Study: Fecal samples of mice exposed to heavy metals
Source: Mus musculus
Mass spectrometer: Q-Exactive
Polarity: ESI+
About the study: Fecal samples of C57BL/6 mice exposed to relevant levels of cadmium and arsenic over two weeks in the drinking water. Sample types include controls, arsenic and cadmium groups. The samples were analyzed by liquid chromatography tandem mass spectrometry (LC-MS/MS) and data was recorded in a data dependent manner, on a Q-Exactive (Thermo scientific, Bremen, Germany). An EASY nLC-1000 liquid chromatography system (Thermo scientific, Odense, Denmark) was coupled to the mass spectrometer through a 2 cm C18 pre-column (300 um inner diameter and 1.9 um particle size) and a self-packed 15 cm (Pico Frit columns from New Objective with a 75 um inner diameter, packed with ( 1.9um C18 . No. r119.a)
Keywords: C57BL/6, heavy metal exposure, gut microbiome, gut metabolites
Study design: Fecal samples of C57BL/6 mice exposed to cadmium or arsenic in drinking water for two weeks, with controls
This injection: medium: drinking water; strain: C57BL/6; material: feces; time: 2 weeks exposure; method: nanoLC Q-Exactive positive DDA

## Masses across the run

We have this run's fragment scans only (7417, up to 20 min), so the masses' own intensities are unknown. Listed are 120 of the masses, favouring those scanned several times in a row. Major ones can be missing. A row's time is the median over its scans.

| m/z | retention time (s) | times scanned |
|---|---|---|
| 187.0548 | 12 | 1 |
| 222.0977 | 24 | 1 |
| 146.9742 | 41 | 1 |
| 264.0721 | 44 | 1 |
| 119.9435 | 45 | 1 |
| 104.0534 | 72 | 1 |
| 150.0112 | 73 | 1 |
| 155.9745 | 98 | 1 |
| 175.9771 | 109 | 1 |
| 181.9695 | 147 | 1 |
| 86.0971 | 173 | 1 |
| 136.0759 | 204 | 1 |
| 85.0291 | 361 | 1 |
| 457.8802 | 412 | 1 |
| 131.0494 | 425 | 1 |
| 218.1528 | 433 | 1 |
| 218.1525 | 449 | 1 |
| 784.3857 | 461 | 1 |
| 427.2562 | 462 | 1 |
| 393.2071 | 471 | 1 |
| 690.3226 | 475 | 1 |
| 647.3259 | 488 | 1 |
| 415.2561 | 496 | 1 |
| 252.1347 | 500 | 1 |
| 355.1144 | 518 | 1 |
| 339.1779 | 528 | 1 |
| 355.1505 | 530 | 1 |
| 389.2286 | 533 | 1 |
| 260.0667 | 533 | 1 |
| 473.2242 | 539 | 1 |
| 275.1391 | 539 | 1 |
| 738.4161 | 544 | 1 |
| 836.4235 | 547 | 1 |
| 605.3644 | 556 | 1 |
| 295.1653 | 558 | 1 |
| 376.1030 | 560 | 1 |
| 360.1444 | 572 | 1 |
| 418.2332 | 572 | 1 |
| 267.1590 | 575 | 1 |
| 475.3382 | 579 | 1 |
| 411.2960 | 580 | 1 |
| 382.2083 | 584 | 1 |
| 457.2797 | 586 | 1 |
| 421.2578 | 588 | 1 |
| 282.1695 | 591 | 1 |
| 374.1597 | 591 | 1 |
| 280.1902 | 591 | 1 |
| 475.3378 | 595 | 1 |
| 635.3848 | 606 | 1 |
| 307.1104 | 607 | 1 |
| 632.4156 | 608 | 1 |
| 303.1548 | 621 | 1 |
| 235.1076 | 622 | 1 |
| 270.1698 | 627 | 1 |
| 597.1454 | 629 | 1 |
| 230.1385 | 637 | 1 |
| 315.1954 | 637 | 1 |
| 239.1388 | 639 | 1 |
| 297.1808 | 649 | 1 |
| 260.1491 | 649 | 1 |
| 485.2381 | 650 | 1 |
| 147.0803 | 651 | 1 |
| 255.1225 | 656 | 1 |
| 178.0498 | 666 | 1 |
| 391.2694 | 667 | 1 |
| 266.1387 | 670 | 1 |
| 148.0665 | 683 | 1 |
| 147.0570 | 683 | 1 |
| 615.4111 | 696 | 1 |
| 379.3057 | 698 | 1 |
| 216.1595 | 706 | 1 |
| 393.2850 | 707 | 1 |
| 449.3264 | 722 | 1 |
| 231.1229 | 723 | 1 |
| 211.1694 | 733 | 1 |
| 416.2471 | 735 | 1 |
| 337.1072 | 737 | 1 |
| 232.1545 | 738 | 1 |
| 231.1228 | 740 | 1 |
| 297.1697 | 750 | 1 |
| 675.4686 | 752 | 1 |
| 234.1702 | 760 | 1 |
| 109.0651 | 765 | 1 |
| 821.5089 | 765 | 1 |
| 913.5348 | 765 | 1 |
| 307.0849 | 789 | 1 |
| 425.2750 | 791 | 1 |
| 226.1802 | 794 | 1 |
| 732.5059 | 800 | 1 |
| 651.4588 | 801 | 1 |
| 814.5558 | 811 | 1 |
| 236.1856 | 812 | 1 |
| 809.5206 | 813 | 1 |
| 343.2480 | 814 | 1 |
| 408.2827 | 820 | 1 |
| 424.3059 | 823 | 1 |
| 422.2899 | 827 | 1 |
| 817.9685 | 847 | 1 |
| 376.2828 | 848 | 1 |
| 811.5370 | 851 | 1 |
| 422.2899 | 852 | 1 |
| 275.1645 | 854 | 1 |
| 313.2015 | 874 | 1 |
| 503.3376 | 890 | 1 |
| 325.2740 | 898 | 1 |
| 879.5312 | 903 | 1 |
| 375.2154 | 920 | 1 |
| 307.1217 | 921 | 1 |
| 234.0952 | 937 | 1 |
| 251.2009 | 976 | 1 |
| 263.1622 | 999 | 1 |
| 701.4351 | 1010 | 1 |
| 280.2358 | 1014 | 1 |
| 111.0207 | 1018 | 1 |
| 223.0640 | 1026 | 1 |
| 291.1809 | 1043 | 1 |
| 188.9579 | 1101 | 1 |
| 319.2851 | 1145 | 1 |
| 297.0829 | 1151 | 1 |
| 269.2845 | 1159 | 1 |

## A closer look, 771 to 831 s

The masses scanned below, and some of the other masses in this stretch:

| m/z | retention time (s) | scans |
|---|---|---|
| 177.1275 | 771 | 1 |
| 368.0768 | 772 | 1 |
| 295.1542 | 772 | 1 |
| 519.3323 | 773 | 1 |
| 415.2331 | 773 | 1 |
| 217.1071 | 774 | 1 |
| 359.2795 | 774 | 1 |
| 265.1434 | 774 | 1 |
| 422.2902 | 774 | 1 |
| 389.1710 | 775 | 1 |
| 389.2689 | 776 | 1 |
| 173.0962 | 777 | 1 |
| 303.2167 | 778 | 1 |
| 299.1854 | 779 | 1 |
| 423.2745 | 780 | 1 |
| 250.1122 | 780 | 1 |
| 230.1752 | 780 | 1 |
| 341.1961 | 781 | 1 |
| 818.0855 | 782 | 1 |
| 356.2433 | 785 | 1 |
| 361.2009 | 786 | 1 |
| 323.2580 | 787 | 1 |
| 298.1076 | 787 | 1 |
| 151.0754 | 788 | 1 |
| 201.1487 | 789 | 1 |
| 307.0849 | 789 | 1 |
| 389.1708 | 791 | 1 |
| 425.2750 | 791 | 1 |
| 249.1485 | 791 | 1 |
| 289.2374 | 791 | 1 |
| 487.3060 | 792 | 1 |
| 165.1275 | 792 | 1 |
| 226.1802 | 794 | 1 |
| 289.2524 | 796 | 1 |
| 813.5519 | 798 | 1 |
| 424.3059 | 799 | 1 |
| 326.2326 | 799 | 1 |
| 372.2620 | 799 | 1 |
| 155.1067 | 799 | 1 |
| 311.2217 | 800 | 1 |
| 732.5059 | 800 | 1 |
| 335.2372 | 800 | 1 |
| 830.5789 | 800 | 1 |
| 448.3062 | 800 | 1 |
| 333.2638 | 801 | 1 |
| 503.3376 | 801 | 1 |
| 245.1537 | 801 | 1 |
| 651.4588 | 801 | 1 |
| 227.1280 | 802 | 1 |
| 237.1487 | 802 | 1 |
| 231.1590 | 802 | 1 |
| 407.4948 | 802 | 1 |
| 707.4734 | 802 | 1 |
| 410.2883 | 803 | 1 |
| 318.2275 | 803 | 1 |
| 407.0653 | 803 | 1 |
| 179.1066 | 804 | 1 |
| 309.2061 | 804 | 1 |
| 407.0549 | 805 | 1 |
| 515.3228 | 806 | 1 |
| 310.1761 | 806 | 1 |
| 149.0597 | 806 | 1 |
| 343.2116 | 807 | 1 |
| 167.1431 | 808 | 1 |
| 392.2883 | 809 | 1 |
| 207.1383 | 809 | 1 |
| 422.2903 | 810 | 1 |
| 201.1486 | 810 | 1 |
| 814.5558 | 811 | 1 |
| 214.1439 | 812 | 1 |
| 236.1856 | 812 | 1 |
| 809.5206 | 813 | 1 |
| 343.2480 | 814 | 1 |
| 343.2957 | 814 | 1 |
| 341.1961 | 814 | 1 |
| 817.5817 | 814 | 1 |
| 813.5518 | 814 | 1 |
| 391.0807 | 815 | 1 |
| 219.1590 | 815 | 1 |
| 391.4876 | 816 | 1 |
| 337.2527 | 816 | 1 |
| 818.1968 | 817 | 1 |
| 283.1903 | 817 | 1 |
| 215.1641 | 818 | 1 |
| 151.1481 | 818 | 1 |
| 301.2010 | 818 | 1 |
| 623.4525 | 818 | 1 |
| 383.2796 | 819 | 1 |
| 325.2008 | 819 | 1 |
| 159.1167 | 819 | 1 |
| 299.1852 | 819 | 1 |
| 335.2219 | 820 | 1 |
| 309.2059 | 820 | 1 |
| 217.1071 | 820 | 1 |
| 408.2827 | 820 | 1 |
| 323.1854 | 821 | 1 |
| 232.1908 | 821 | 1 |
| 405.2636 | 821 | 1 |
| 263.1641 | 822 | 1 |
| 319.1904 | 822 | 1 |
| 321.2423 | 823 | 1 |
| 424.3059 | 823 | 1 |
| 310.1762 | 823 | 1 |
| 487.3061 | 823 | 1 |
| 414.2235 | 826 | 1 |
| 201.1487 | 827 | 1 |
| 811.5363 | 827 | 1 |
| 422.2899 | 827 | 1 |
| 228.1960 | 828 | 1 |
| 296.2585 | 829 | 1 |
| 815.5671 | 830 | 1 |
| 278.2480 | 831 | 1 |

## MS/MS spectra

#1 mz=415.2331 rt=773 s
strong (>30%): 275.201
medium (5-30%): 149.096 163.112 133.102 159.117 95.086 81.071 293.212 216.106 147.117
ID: C21H35O8+; most likely C21H34O8 as [M+H]+. No structure assigned. (p = 0.78).
Assigned peaks: 81.071: C6H9+; 95.086: C7H11+; 133.102: C10H13+; 147.117: C11H15+; 149.096: C10H13O+; 159.117: C12H15+; 163.112: C11H15O+; 275.201: C18H27O2+; 293.212: C18H29O3+

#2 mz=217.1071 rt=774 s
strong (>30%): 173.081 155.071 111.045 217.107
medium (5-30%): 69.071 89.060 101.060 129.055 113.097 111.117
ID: C10H17O5+; most likely C10H16O5 as [M+H]+. No structure assigned. (p = 0.71).
Assigned peaks: 69.071: C5H9+; 89.060: C4H9O2+; 101.060: C5H9O2+; 111.045: C6H7O2+; 111.117: C8H15+; 113.097: C7H13O+; 129.055: C6H9O3+ (C4H8O2 lost); 155.071: C8H11O3+ (C2H6O2 lost); 173.081: C8H13O4+ (C2H4O lost); 217.107: precursor

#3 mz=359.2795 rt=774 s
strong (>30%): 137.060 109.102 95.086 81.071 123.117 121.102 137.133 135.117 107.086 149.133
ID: Small ions: 149.133 C11H17+, 137.133 C10H17+, 135.117 C10H15+, 123.117 C9H15+, 121.102 C9H13+, 109.102 C8H13+, 107.086 C8H11+, 95.086 C7H11+, 81.071 C6H9+.

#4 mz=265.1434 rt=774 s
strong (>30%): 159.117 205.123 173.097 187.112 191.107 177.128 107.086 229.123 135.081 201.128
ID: Tentatively CC(C(=O)O)=C1CCC2(C)CCC(=O)C(C)C2C1=O or a related isomer (C15H20O4, [M+H]+). (p = 0.50).
Assigned peaks: 107.086: C8H11+; 135.081: C9H11O+; 159.117: C12H15+; 173.097: C12H13O+ (C3H8O3 lost); 177.128: C12H17O+ (C3H4O3 lost); 187.112: C13H15O+ (C2H6O3 lost); 191.107: C12H15O2+ (C3H6O2 lost); 201.128: C14H17O+ (CH2O2 + H2O lost); 205.123: C13H17O2+ (C2H4O2 lost); 229.123: C15H17O2+ (2 H2O lost)

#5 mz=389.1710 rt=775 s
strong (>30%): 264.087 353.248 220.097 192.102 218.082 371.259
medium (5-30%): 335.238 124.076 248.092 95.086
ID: C20H25N2O6+; most likely C20H24N2O6 as [M+H]+. No structure assigned. (p = 0.75).
Assigned peaks: 95.086: C7H11+; 124.076: C7H10NO+; 192.102: C11H14NO2+; 218.082: C12H12NO3+; 220.097: C12H14NO3+; 248.092: C13H14NO4+; 264.087: C13H14NO5+

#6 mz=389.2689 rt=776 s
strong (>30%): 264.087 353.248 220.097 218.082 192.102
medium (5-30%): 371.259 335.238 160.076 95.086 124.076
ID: Ion formula C24H37O4+; adduct and structure open. Some main peaks are unassigned, so the spectrum may be mixed.

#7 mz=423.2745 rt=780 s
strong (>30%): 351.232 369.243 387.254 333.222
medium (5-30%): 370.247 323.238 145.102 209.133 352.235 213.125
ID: Neutral losses: 2 H2O to 387.254, 3 H2O to 369.243. Small ions: 145.102 C11H13+.

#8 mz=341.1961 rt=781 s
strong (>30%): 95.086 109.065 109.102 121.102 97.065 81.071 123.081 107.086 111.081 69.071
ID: Best ion formula, uncertain: C18H29O6+. (p = 0.80).
Assigned peaks: 69.071: C5H9+; 81.071: C6H9+; 95.086: C7H11+; 97.065: C6H9O+; 107.086: C8H11+; 109.065: C7H9O+; 109.102: C8H13+; 111.081: C7H11O+; 121.102: C9H13+; 123.081: C8H11O+

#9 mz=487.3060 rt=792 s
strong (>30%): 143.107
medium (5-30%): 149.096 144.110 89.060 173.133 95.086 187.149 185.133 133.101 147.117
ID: Best ion formula, uncertain: C29H43O6+. (p = 0.90).
Assigned peaks: 95.086: C7H11+; 133.101: C10H13+; 143.107: C8H15O2+; 147.117: C11H15+; 149.096: C10H13O+; 173.133: C13H17+; 185.133: C14H17+; 187.149: C14H19+

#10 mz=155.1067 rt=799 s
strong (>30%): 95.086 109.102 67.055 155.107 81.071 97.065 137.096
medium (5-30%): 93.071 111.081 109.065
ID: C9H15O2+; most likely C9H14O2 as [M+H]+. No structure assigned. (p = 0.82).
Assigned peaks: 67.055: C5H7+ (C4H8O2 lost); 81.071: C6H9+ (C3H6O2 lost); 93.071: C7H9+ (C2H6O2 lost); 95.086: C7H11+ (C2H4O2 lost); 97.065: C6H9O+ (C3H6O lost); 109.065: C7H9O+ (C2H6O lost); 109.102: C8H13+ (CH2O2 lost); 111.081: C7H11O+ (C2H4O lost); 137.096: C9H13O+ (H2O lost); 155.107: precursor
Structure candidates for C9H14O2 [M+H]+, most likely first: 0.21 5-pent-1-enyloxolan-2-one, CCCC=CC1CCC(=O)O1; 0.79 something else

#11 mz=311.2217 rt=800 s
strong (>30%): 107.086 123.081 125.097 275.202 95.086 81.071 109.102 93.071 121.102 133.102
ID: Ion formula C18H31O4+; adduct and structure open. (p = 1.00). Class: Fatty Acyls.
Assigned peaks: 81.071: C6H9+; 93.071: C7H9+; 95.086: C7H11+; 107.086: C8H11+; 109.102: C8H13+; 121.102: C9H13+; 123.081: C8H11O+; 125.097: C8H13O+; 133.102: C10H13+; 275.202: C18H27O2+ (2 H2O lost)

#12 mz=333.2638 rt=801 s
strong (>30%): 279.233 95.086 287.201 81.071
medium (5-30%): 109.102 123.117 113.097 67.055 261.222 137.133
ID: C18H37O5+; most likely C18H36O5 as [M+H]+. No structure assigned. (p = 0.96).
Assigned peaks: 67.055: C5H7+; 81.071: C6H9+; 95.086: C7H11+; 109.102: C8H13+; 113.097: C7H13O+; 123.117: C9H15+; 137.133: C10H17+; 261.222: C18H29O+; 279.233: C18H31O2+ (3 H2O lost)
Structure candidates for C18H36O5 [M+H]+, most likely first: 0.05 CCCCCC(O)C(O)CC(O)CCCCCCCCC(=O)O (in silico); 0.04 9,10,13-trihydroxystearic acid, CCCCCC(O)CCC(O)C(O)CCCCCCCC(=O)O; 0.03 9,12,13-trihydroxyoctadecanoic acid, CCCCCC(O)C(O)CCC(O)CCCCCCCC(=O)O (in silico); 0.88 something else

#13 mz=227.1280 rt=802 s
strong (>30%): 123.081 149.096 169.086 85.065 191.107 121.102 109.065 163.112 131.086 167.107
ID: Ion formula C12H19O4+; adduct and structure open. (p = 1.00).
Assigned peaks: 85.065: C5H9O+; 109.065: C7H9O+; 121.102: C9H13+; 123.081: C8H11O+; 131.086: C10H11+; 149.096: C10H13O+ (C2H6O3 lost); 163.112: C11H15O+ (CH2O2 + H2O lost); 167.107: C10H15O2+ (C2H4O2 lost); 169.086: C9H13O3+ (C3H6O lost); 191.107: C12H15O2+ (2 H2O lost)

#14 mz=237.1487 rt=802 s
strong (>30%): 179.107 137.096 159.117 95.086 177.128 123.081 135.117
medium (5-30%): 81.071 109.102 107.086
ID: Level 3: related to the [M+H-2H2O]+ ion of Dihydroartemisinin, CC1CCC2C(C)C(O)OC3OC4(C)CCC1C32OO4, with -C (-12.0000 Da). 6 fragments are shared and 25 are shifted. Ion formula C14H21O3+. Treat the relationship as a lead only.
Assigned peaks: 81.071: C6H9+; 95.086: C7H11+; 107.086: C8H11+; 109.102: C8H13+; 123.081: C8H11O+; 135.117: C10H15+; 137.096: C9H13O+; 159.117: C12H15+ (C2H6O3 lost); 177.128: C12H17O+ (C2H4O2 lost); 179.107: C11H15O2+ (C3H6O lost)

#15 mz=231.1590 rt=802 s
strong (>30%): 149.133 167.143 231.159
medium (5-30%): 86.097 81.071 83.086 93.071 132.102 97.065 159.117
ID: [M+H]+, C12H22O4, O=C(O)CCCCCCCCCCC(=O)O, Dodecanedioic acid [level 2] Chain, branch and double-bond positions are not determined.
Assigned peaks: 81.071: C6H9+; 83.086: C6H11+; 93.071: C7H9+; 97.065: C6H9O+; 149.133: C11H17+; 159.117: C12H15+; 167.143: C11H19O+ (CH2O2 + H2O lost); 231.159: precursor

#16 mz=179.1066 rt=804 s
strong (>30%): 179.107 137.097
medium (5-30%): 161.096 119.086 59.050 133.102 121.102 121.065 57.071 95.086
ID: Ion formula C11H15O2+; adduct and structure open. (p = 1.00).
Assigned peaks: 57.071: C4H9+; 59.050: C3H7O+; 95.086: C7H11+ (C4H4O2 lost); 119.086: C9H11+ (C2H4O2 lost); 121.065: C8H9O+ (C3H6O lost); 121.102: C9H13+ (C2H2O2 lost); 133.102: C10H13+ (CH2O2 lost); 137.097: C9H13O+ (C2H2O lost); 161.096: C11H13O+ (H2O lost); 179.107: precursor

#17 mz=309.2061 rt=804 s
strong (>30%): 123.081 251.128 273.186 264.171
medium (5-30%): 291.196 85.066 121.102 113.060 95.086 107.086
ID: Ion formula C18H29O4+; adduct and structure open. (p = 1.00).
Assigned peaks: 85.066: C5H9O+; 95.086: C7H11+; 107.086: C8H11+; 113.060: C6H9O2+; 121.102: C9H13+; 123.081: C8H11O+; 251.128: C14H19O4+ (C4H10 lost); 273.186: C18H25O2+ (2 H2O lost); 291.196: C18H27O3+ (H2O lost)

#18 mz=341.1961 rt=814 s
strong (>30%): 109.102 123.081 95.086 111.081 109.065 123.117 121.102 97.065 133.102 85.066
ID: Ion formula C18H29O6+; adduct and structure open. (p = 0.98).
Assigned peaks: 85.066: C5H9O+; 95.086: C7H11+; 97.065: C6H9O+; 109.065: C7H9O+; 109.102: C8H13+; 111.081: C7H11O+; 121.102: C9H13+; 123.081: C8H11O+; 123.117: C9H15+; 133.102: C10H13+

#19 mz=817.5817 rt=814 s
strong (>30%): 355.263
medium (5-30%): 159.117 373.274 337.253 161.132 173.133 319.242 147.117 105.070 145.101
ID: Ion formula C48H81O10+; adduct and structure open. (p = 1.00). Class: Steroids and steroid derivatives.
Assigned peaks: 105.070: C8H9+; 145.101: C11H13+; 147.117: C11H15+; 159.117: C12H15+; 161.132: C12H17+; 173.133: C13H17+; 319.242: C24H31+; 337.253: C24H33O+; 355.263: C24H35O2+; 373.274: C24H37O3+

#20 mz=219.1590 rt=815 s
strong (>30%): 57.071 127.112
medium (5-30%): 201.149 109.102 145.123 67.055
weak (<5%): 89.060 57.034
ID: MG 8:0, C11H22O4, [M+H]+ (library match).
Assigned peaks: 57.034: C3H5O+; 57.071: C4H9+; 67.055: C5H7+; 89.060: C4H9O2+; 109.102: C8H13+; 127.112: C8H15O+ (C3H8O3 lost); 145.123: C8H17O2+ (C3H6O2 lost); 201.149: C11H21O3+ (H2O lost)

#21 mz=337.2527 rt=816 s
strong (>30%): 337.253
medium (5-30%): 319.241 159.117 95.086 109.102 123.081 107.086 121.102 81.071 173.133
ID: Best ion formula, uncertain: C24H33O+. (p = 0.59).
Assigned peaks: 81.071: C6H9+; 95.086: C7H11+; 107.086: C8H11+; 109.102: C8H13+; 121.102: C9H13+; 123.081: C8H11O+; 159.117: C12H15+; 173.133: C13H17+; 319.241: C24H31+ (H2O lost); 337.253: precursor

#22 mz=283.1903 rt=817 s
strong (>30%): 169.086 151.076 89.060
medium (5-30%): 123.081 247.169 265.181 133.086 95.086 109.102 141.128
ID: C16H27O4+; most likely C16H26O4 as [M+H]+. No structure assigned. (p = 0.80).
Assigned peaks: 95.086: C7H11+; 109.102: C8H13+; 123.081: C8H11O+; 141.128: C9H17O+; 151.076: C9H11O2+; 169.086: C9H13O3+; 247.169: C16H23O2+ (2 H2O lost); 265.181: C16H25O3+ (H2O lost)

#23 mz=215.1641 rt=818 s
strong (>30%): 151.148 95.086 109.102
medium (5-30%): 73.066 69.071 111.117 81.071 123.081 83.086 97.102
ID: Ion formula C12H23O3+; adduct and structure open. (p = 1.00).
Assigned peaks: 69.071: C5H9+; 73.066: C4H9O+; 81.071: C6H9+; 83.086: C6H11+; 95.086: C7H11+; 97.102: C7H13+; 109.102: C8H13+; 111.117: C8H15+; 151.148: C11H19+ (CH2O2 + H2O lost)

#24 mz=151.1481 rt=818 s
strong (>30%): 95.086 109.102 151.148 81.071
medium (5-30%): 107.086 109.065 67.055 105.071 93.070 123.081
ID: Ion formula C11H19+; adduct and structure open. (p = 1.00).
Assigned peaks: 67.055: C5H7+ (C6H12 lost); 81.071: C6H9+ (C5H10 lost); 93.070: C7H9+ (C4H10 lost); 95.086: C7H11+ (C4H8 lost); 107.086: C8H11+ (C3H8 lost); 109.102: C8H13+ (C3H6 lost); 151.148: precursor

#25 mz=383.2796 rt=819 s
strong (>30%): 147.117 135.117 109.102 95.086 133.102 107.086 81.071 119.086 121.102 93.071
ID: C22H39O5+; most likely C22H38O5 as [M+H]+. No structure assigned. (p = 0.94).
Assigned peaks: 81.071: C6H9+; 93.071: C7H9+; 95.086: C7H11+; 107.086: C8H11+; 109.102: C8H13+; 119.086: C9H11+; 121.102: C9H13+; 133.102: C10H13+; 135.117: C10H15+; 147.117: C11H15+

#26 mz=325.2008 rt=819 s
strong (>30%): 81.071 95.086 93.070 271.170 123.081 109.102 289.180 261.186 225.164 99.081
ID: C18H29O5+; most likely C18H28O5 as [M+H]+. No structure assigned. (p = 0.74).
Assigned peaks: 81.071: C6H9+; 93.070: C7H9+; 95.086: C7H11+; 99.081: C6H11O+; 109.102: C8H13+; 123.081: C8H11O+; 225.164: C17H21+; 261.186: C17H25O2+ (CH2O2 + H2O lost); 271.170: C18H23O2+ (3 H2O lost); 289.180: C18H25O3+ (2 H2O lost)
Structure candidates for C18H28O5 [M+H]+, most likely first: 0.15 Hymeglusin, CC(=CC(=O)O)C=C(C)CC(C)CCCCC1OC(=O)C1CO; 0.85 something else

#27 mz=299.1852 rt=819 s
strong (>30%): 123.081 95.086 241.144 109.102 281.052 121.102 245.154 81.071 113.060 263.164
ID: C16H27O5+; most likely C16H26O5 as [M+H]+. No structure assigned. (p = 0.76).
Assigned peaks: 81.071: C6H9+; 95.086: C7H11+; 109.102: C8H13+; 113.060: C6H9O2+; 121.102: C9H13+; 123.081: C8H11O+; 241.144: C13H21O4+ (C3H6O lost); 245.154: C16H21O2+ (3 H2O lost); 263.164: C16H23O3+ (2 H2O lost)
Structure candidates for C16H26O5 [M+H]+, most likely first: 0.09 CC1CCC2(C)C(C)C(O)OC3OC4(C)CCC1C32OO4; 0.03 CC1CCC2C(C)C(O)OC3OC4(C)CCC1C32COO4; 0.03 CC1CCC2C(C)C(CO)OC3OC4(C)CCC1C32OO4; 0.85 something else

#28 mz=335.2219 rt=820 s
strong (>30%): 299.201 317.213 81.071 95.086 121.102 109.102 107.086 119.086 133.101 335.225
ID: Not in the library, but it fragments like 6-Oxocativic acid (CC1=CC(=O)C2C(C)(C)CCCC2(C)C1CCC(C)CC(=O)O) offset by +13.9793 = +O -H2. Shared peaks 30, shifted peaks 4. That gives C20H30O4 ([M+H]+). The link is tentative.
Assigned peaks: 81.071: C6H9+; 95.086: C7H11+; 107.086: C8H11+; 109.102: C8H13+; 119.086: C9H11+; 121.102: C9H13+; 133.101: C10H13+; 299.201: C20H27O2+ (2 H2O lost); 317.213: C20H29O3+ (H2O lost); 335.225: precursor

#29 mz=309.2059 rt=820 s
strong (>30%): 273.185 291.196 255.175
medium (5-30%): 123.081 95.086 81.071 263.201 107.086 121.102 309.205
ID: Ion formula C18H29O4+; adduct and structure open. (p = 1.00).
Assigned peaks: 81.071: C6H9+; 95.086: C7H11+; 107.086: C8H11+; 121.102: C9H13+; 123.081: C8H11O+; 255.175: C18H23O+ (3 H2O lost); 263.201: C17H27O2+ (CH2O2 lost); 273.185: C18H25O2+ (2 H2O lost); 291.196: C18H27O3+ (H2O lost); 309.205: precursor

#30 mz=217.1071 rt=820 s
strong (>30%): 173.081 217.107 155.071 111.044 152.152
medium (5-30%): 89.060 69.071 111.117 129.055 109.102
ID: Ion formula C10H17O5+; adduct and structure open. (p = 0.99).
Assigned peaks: 69.071: C5H9+; 89.060: C4H9O2+; 109.102: C8H13+; 111.044: C6H7O2+; 111.117: C8H15+; 129.055: C6H9O3+ (C4H8O2 lost); 155.071: C8H11O3+ (C2H6O2 lost); 173.081: C8H13O4+ (C2H4O lost); 217.107: precursor

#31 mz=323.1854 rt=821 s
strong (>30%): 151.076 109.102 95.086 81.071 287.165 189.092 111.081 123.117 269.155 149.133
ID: C18H27O5+; most likely C18H26O5 as [M+H]+. No structure assigned. (p = 0.83).
Assigned peaks: 81.071: C6H9+; 95.086: C7H11+; 109.102: C8H13+; 111.081: C7H11O+; 123.117: C9H15+; 149.133: C11H17+; 151.076: C9H11O2+; 189.092: C12H13O2+; 269.155: C18H21O2+ (3 H2O lost); 287.165: C18H23O3+ (2 H2O lost)

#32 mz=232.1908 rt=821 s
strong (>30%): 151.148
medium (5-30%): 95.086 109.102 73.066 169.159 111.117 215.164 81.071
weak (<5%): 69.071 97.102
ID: Ion formula C12H26NO3+; adduct and structure open. (p = 1.00).
Assigned peaks: 69.071: C5H9+; 73.066: C4H9O+; 81.071: C6H9+; 95.086: C7H11+; 109.102: C8H13+; 111.117: C8H15+; 151.148: C11H19+; 169.159: C11H21O+ (CH5NO2 lost); 215.164: C12H23O3+ (NH3 lost)

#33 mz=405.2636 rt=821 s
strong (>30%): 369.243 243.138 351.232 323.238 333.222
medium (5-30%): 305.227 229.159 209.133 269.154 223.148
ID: C24H37O5+; most likely C24H36O5 as [M+H]+. No structure assigned. (p = 0.93).
Assigned peaks: 209.133: C16H17+; 229.159: C16H21O+; 243.138: C16H19O2+; 305.227: C23H29+; 323.238: C23H31O+; 333.222: C24H29O+; 351.232: C24H31O2+ (3 H2O lost); 369.243: C24H33O3+ (2 H2O lost)
Structure candidates, most likely first: 0.15 7beta-hydroxy-3,12-dioxo-5beta-cholan-24-oate, CC(CCC(=O)O)C1CCC2C3C(O)CC4CC(=O)CCC4(C)C3CC(=O)C12C as [M+H]+; 0.11 3alpha,12alpha-Dihydroxy-6-oxo-5beta-chol-7-en-24-oic Acid, CC(CCC(=O)O)C1CCC2C3=CC(=O)C4CC(O)CCC4(C)C3CC(O)C21C as [M+H]+; 0.04 CC(CCC(=O)O)C1CCC2C3C(O)CC4CC(O)CCC4(C)C3C(=O)C(O)C12C as [M+H-H2O]+; 0.03 CC12CCC(O)CC1CC(=O)C1(C)C2CC(=O)C2(C)C(CCCC(=O)O)CCC21 as [M+H]+; 0.67 something else

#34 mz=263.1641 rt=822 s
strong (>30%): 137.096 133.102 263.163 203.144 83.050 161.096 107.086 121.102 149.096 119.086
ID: Elutes with scan 27, and together they fit one molecule, C16H26O5, as [M+H]+ there and [M+H-2H2O]+ here. The ion is then C16H23O3+.
Assigned peaks: 83.050: C5H7O+; 107.086: C8H11+; 119.086: C9H11+; 121.102: C9H13+; 133.102: C10H13+; 137.096: C9H13O+; 149.096: C10H13O+; 161.096: C11H13O+; 203.144: C14H19O+ (C2H4O2 lost); 263.163: precursor

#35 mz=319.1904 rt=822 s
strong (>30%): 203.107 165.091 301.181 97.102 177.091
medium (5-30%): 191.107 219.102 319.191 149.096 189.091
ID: Ion formula C19H27O4+; adduct and structure open. (p = 1.00).
Assigned peaks: 97.102: C7H13+; 149.096: C10H13O+; 165.091: C10H13O2+; 177.091: C11H13O2+; 189.091: C12H13O2+; 191.107: C12H15O2+; 203.107: C13H15O2+; 219.102: C13H15O3+; 301.181: C19H25O3+ (H2O lost); 319.191: precursor

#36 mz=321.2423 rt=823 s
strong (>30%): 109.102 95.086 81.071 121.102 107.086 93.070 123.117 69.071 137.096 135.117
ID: C20H33O3+; most likely C20H32O3 as [M+H]+. No structure assigned. (p = 0.76).
Assigned peaks: 69.071: C5H9+; 81.071: C6H9+; 93.070: C7H9+; 95.086: C7H11+; 107.086: C8H11+; 109.102: C8H13+; 121.102: C9H13+; 123.117: C9H15+; 135.117: C10H15+; 137.096: C9H13O+

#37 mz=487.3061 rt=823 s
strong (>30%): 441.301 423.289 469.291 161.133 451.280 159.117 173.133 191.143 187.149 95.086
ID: Ion formula C29H43O6+; adduct and structure open. (p = 1.00).
Assigned peaks: 95.086: C7H11+; 159.117: C12H15+; 161.133: C12H17+; 173.133: C13H17+; 187.149: C14H19+; 191.143: C13H19O+; 423.289: C28H39O3+ (CH2O2 + H2O lost); 441.301: C28H41O4+ (CH2O2 lost)

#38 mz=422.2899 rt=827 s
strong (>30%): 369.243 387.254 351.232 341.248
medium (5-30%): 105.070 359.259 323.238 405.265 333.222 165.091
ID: C24H40NO5+; most likely C24H36O5 as [M+NH4]+. No structure assigned. (p = 0.96). Class: Steroids and steroid derivatives.
Assigned peaks: 105.070: C8H9+; 165.091: C10H13O2+; 323.238: C23H31O+; 333.222: C24H29O+; 341.248: C23H33O2+; 351.232: C24H31O2+; 359.259: C23H35O3+ (CH5NO2 lost); 369.243: C24H33O3+ (2 H2O + NH3 lost); 387.254: C24H35O4+ (H2O + NH3 lost); 405.265: C24H37O5+ (NH3 lost)

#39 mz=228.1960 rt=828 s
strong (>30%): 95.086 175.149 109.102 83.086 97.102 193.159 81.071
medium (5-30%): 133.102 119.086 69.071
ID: Ion formula C13H26NO2+; adduct and structure open. (p = 1.00).
Assigned peaks: 69.071: C5H9+; 81.071: C6H9+; 83.086: C6H11+; 95.086: C7H11+; 97.102: C7H13+; 109.102: C8H13+; 119.086: C9H11+; 133.102: C10H13+; 175.149: C13H19+ (2 H2O + NH3 lost); 193.159: C13H21O+ (H2O + NH3 lost)

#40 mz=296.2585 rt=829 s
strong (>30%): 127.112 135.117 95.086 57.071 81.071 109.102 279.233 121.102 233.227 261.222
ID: Ion formula C18H34NO2+; adduct and structure open. (p = 1.00).
Assigned peaks: 57.071: C4H9+; 81.071: C6H9+; 95.086: C7H11+; 109.102: C8H13+; 121.102: C9H13+; 127.112: C8H15O+; 135.117: C10H15+; 233.227: C17H29+ (CH5NO2 lost); 261.222: C18H29O+ (H2O + NH3 lost); 279.233: C18H31O2+ (NH3 lost)

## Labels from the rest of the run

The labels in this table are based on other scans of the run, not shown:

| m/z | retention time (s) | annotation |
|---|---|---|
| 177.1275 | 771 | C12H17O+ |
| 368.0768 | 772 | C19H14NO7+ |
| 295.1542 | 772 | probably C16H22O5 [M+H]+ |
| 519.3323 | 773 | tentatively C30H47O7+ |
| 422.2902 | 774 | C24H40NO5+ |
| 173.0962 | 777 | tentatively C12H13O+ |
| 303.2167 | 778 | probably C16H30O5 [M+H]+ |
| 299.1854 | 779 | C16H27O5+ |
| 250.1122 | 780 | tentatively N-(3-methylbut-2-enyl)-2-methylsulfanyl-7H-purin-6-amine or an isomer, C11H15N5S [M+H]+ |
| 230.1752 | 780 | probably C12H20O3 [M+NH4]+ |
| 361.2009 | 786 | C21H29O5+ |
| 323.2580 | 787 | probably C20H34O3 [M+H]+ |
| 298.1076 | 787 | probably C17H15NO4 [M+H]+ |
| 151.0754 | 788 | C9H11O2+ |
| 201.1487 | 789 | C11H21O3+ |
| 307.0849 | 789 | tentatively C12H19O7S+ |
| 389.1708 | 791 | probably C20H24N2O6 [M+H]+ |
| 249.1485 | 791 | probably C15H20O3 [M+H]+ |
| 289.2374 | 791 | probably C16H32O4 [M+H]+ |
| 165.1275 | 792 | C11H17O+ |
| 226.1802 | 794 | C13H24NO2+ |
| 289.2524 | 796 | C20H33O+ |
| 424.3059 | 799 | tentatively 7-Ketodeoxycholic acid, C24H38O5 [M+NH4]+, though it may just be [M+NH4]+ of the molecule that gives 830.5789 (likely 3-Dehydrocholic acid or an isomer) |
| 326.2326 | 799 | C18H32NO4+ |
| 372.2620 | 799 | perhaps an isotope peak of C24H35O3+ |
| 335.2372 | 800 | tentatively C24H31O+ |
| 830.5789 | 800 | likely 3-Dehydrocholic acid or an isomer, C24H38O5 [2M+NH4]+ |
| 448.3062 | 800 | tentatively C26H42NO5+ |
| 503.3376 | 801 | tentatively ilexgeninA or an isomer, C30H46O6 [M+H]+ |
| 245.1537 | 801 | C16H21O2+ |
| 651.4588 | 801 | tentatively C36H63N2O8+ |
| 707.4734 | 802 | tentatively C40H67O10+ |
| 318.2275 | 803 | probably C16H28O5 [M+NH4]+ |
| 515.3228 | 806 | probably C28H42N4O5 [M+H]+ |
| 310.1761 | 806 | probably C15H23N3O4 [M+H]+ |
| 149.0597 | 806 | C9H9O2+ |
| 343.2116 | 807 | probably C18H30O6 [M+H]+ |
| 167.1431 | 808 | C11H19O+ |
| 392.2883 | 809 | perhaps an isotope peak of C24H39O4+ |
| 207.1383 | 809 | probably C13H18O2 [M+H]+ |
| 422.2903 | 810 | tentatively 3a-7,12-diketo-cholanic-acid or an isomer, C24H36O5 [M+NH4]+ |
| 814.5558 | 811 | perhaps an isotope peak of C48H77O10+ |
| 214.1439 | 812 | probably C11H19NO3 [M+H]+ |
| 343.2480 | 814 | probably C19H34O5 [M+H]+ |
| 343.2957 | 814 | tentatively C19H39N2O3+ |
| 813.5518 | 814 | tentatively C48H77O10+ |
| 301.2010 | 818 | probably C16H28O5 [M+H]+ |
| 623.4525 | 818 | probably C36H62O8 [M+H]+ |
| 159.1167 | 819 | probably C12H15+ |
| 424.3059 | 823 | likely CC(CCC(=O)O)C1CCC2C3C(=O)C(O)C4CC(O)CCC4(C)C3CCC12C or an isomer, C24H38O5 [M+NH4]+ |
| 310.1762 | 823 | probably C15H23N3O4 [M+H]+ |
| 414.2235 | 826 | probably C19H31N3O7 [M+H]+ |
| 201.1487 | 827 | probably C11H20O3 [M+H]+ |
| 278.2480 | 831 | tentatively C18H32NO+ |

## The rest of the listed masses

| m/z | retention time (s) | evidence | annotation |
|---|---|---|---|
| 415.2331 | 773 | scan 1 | probably C21H34O8 [M+H]+ |
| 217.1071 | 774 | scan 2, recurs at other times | probably C10H16O5 [M+H]+ (perhaps background, or a peak's tail) |
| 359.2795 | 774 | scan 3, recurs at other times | unknown (perhaps background, or a peak's tail) |
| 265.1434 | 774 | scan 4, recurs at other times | tentatively CC(C(=O)O)=C1CCC2(C)CCC(=O)C(C)C2C1=O or an isomer, C15H20O4 [M+H]+ (perhaps background, or a peak's tail) |
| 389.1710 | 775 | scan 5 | probably C20H24N2O6 [M+H]+ |
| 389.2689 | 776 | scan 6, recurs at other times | probably C24H37O4+ (the spectrum may be mixed) (perhaps background, or a peak's tail) |
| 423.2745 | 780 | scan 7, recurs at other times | unknown (perhaps background, or a peak's tail) |
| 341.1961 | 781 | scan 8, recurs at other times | tentatively C18H29O6+ (perhaps background, or a peak's tail) |
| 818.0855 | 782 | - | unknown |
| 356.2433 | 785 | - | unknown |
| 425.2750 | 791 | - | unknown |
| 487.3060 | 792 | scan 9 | tentatively C29H43O6+ |
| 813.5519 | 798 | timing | probably [2M+H]+ of the molecule that gives 830.5789 (likely 3-Dehydrocholic acid or an isomer) |
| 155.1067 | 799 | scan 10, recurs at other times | probably C9H14O2 [M+H]+ (perhaps background, or a peak's tail) |
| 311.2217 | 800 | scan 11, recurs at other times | C18H31O4+ (perhaps background, or a peak's tail) |
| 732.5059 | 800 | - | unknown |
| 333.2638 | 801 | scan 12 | probably C18H36O5 [M+H]+ |
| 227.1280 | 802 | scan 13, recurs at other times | C12H19O4+ (perhaps background, or a peak's tail) |
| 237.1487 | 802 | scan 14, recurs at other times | C14H21O3+ (perhaps background, or a peak's tail) |
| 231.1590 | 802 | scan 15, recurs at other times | putatively Dodecanedioic acid or an isomer, C12H22O4 [M+H]+ (perhaps background, or a peak's tail) |
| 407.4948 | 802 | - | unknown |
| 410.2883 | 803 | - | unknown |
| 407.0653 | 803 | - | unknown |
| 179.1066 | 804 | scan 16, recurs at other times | C11H15O2+ (perhaps background, or a peak's tail) |
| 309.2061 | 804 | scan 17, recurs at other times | C18H29O4+ (perhaps background, or a peak's tail) |
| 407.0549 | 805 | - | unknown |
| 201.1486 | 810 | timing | probably [M+H-H2O]+ of the molecule that gives 219.1590 (putatively MG 8:0) |
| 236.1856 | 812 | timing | probably [M+NH4]+ of the molecule that gives 219.1590 (putatively MG 8:0) |
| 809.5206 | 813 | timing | probably [2M+H]+ of the molecule that gives 422.2903 (tentatively 3a-7,12-diketo-cholanic-acid or an isomer) |
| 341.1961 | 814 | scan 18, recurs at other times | C18H29O6+ (perhaps background, or a peak's tail) |
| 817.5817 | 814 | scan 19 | C48H81O10+ |
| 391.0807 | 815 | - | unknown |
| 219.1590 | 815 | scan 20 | putatively MG 8:0, C11H22O4 [M+H]+ |
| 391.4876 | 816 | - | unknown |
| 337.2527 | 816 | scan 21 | tentatively C24H33O+ |
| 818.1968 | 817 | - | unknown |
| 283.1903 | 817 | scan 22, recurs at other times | probably C16H26O4 [M+H]+ (perhaps background, or a peak's tail) |
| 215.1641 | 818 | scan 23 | C12H23O3+ |
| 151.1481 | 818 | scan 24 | C11H19+ |
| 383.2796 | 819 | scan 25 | probably C22H38O5 [M+H]+ |
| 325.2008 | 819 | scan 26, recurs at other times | probably C18H28O5 [M+H]+ (perhaps background, or a peak's tail) |
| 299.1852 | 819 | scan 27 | probably C16H26O5 [M+H]+ |
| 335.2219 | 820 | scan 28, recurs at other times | probably C20H30O4 [M+H]+ (perhaps background, or a peak's tail) |
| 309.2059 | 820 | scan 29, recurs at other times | C18H29O4+ (perhaps background, or a peak's tail) |
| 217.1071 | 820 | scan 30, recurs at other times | C10H17O5+ (perhaps background, or a peak's tail) |
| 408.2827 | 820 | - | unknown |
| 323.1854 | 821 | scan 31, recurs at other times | probably C18H26O5 [M+H]+ (perhaps background, or a peak's tail) |
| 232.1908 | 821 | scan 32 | C12H26NO3+ |
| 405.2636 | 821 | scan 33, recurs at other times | probably C24H36O5 [M+H]+ (perhaps background, or a peak's tail) |
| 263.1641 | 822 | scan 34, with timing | probably [M+H-2H2O]+ of the molecule that gives 299.1852 (C16H26O5) |
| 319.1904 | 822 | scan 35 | C19H27O4+ |
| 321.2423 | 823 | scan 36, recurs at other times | probably C20H32O3 [M+H]+ (perhaps background, or a peak's tail) |
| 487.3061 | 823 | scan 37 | C29H43O6+ |
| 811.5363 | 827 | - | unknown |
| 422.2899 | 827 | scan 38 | probably C24H36O5 [M+NH4]+ |
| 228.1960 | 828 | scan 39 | C13H26NO2+ |
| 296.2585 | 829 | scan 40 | C18H34NO2+ |
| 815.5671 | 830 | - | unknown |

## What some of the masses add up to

- At 800 s, 2 masses probably come from one molecule, likely 3-Dehydrocholic acid or an isomer (C24H38O5): 830.5789 [2M+NH4]+ and 813.5519 [2M+H]+.
- At 810 s, 2 masses probably come from one molecule, tentatively 3a-7,12-diketo-cholanic-acid or an isomer (C24H36O5): 422.2903 [M+NH4]+ and 809.5206 [2M+H]+.
- At 815 s, 3 masses probably come from one molecule, putatively MG 8:0 (C11H22O4): 219.1590 [M+H]+, 236.1856 [M+NH4]+ and 201.1486 [M+H-H2O]+.
- At 819 s, 2 masses probably come from one molecule, C16H26O5: 299.1852 [M+H]+ and 263.1641 [M+H-2H2O]+.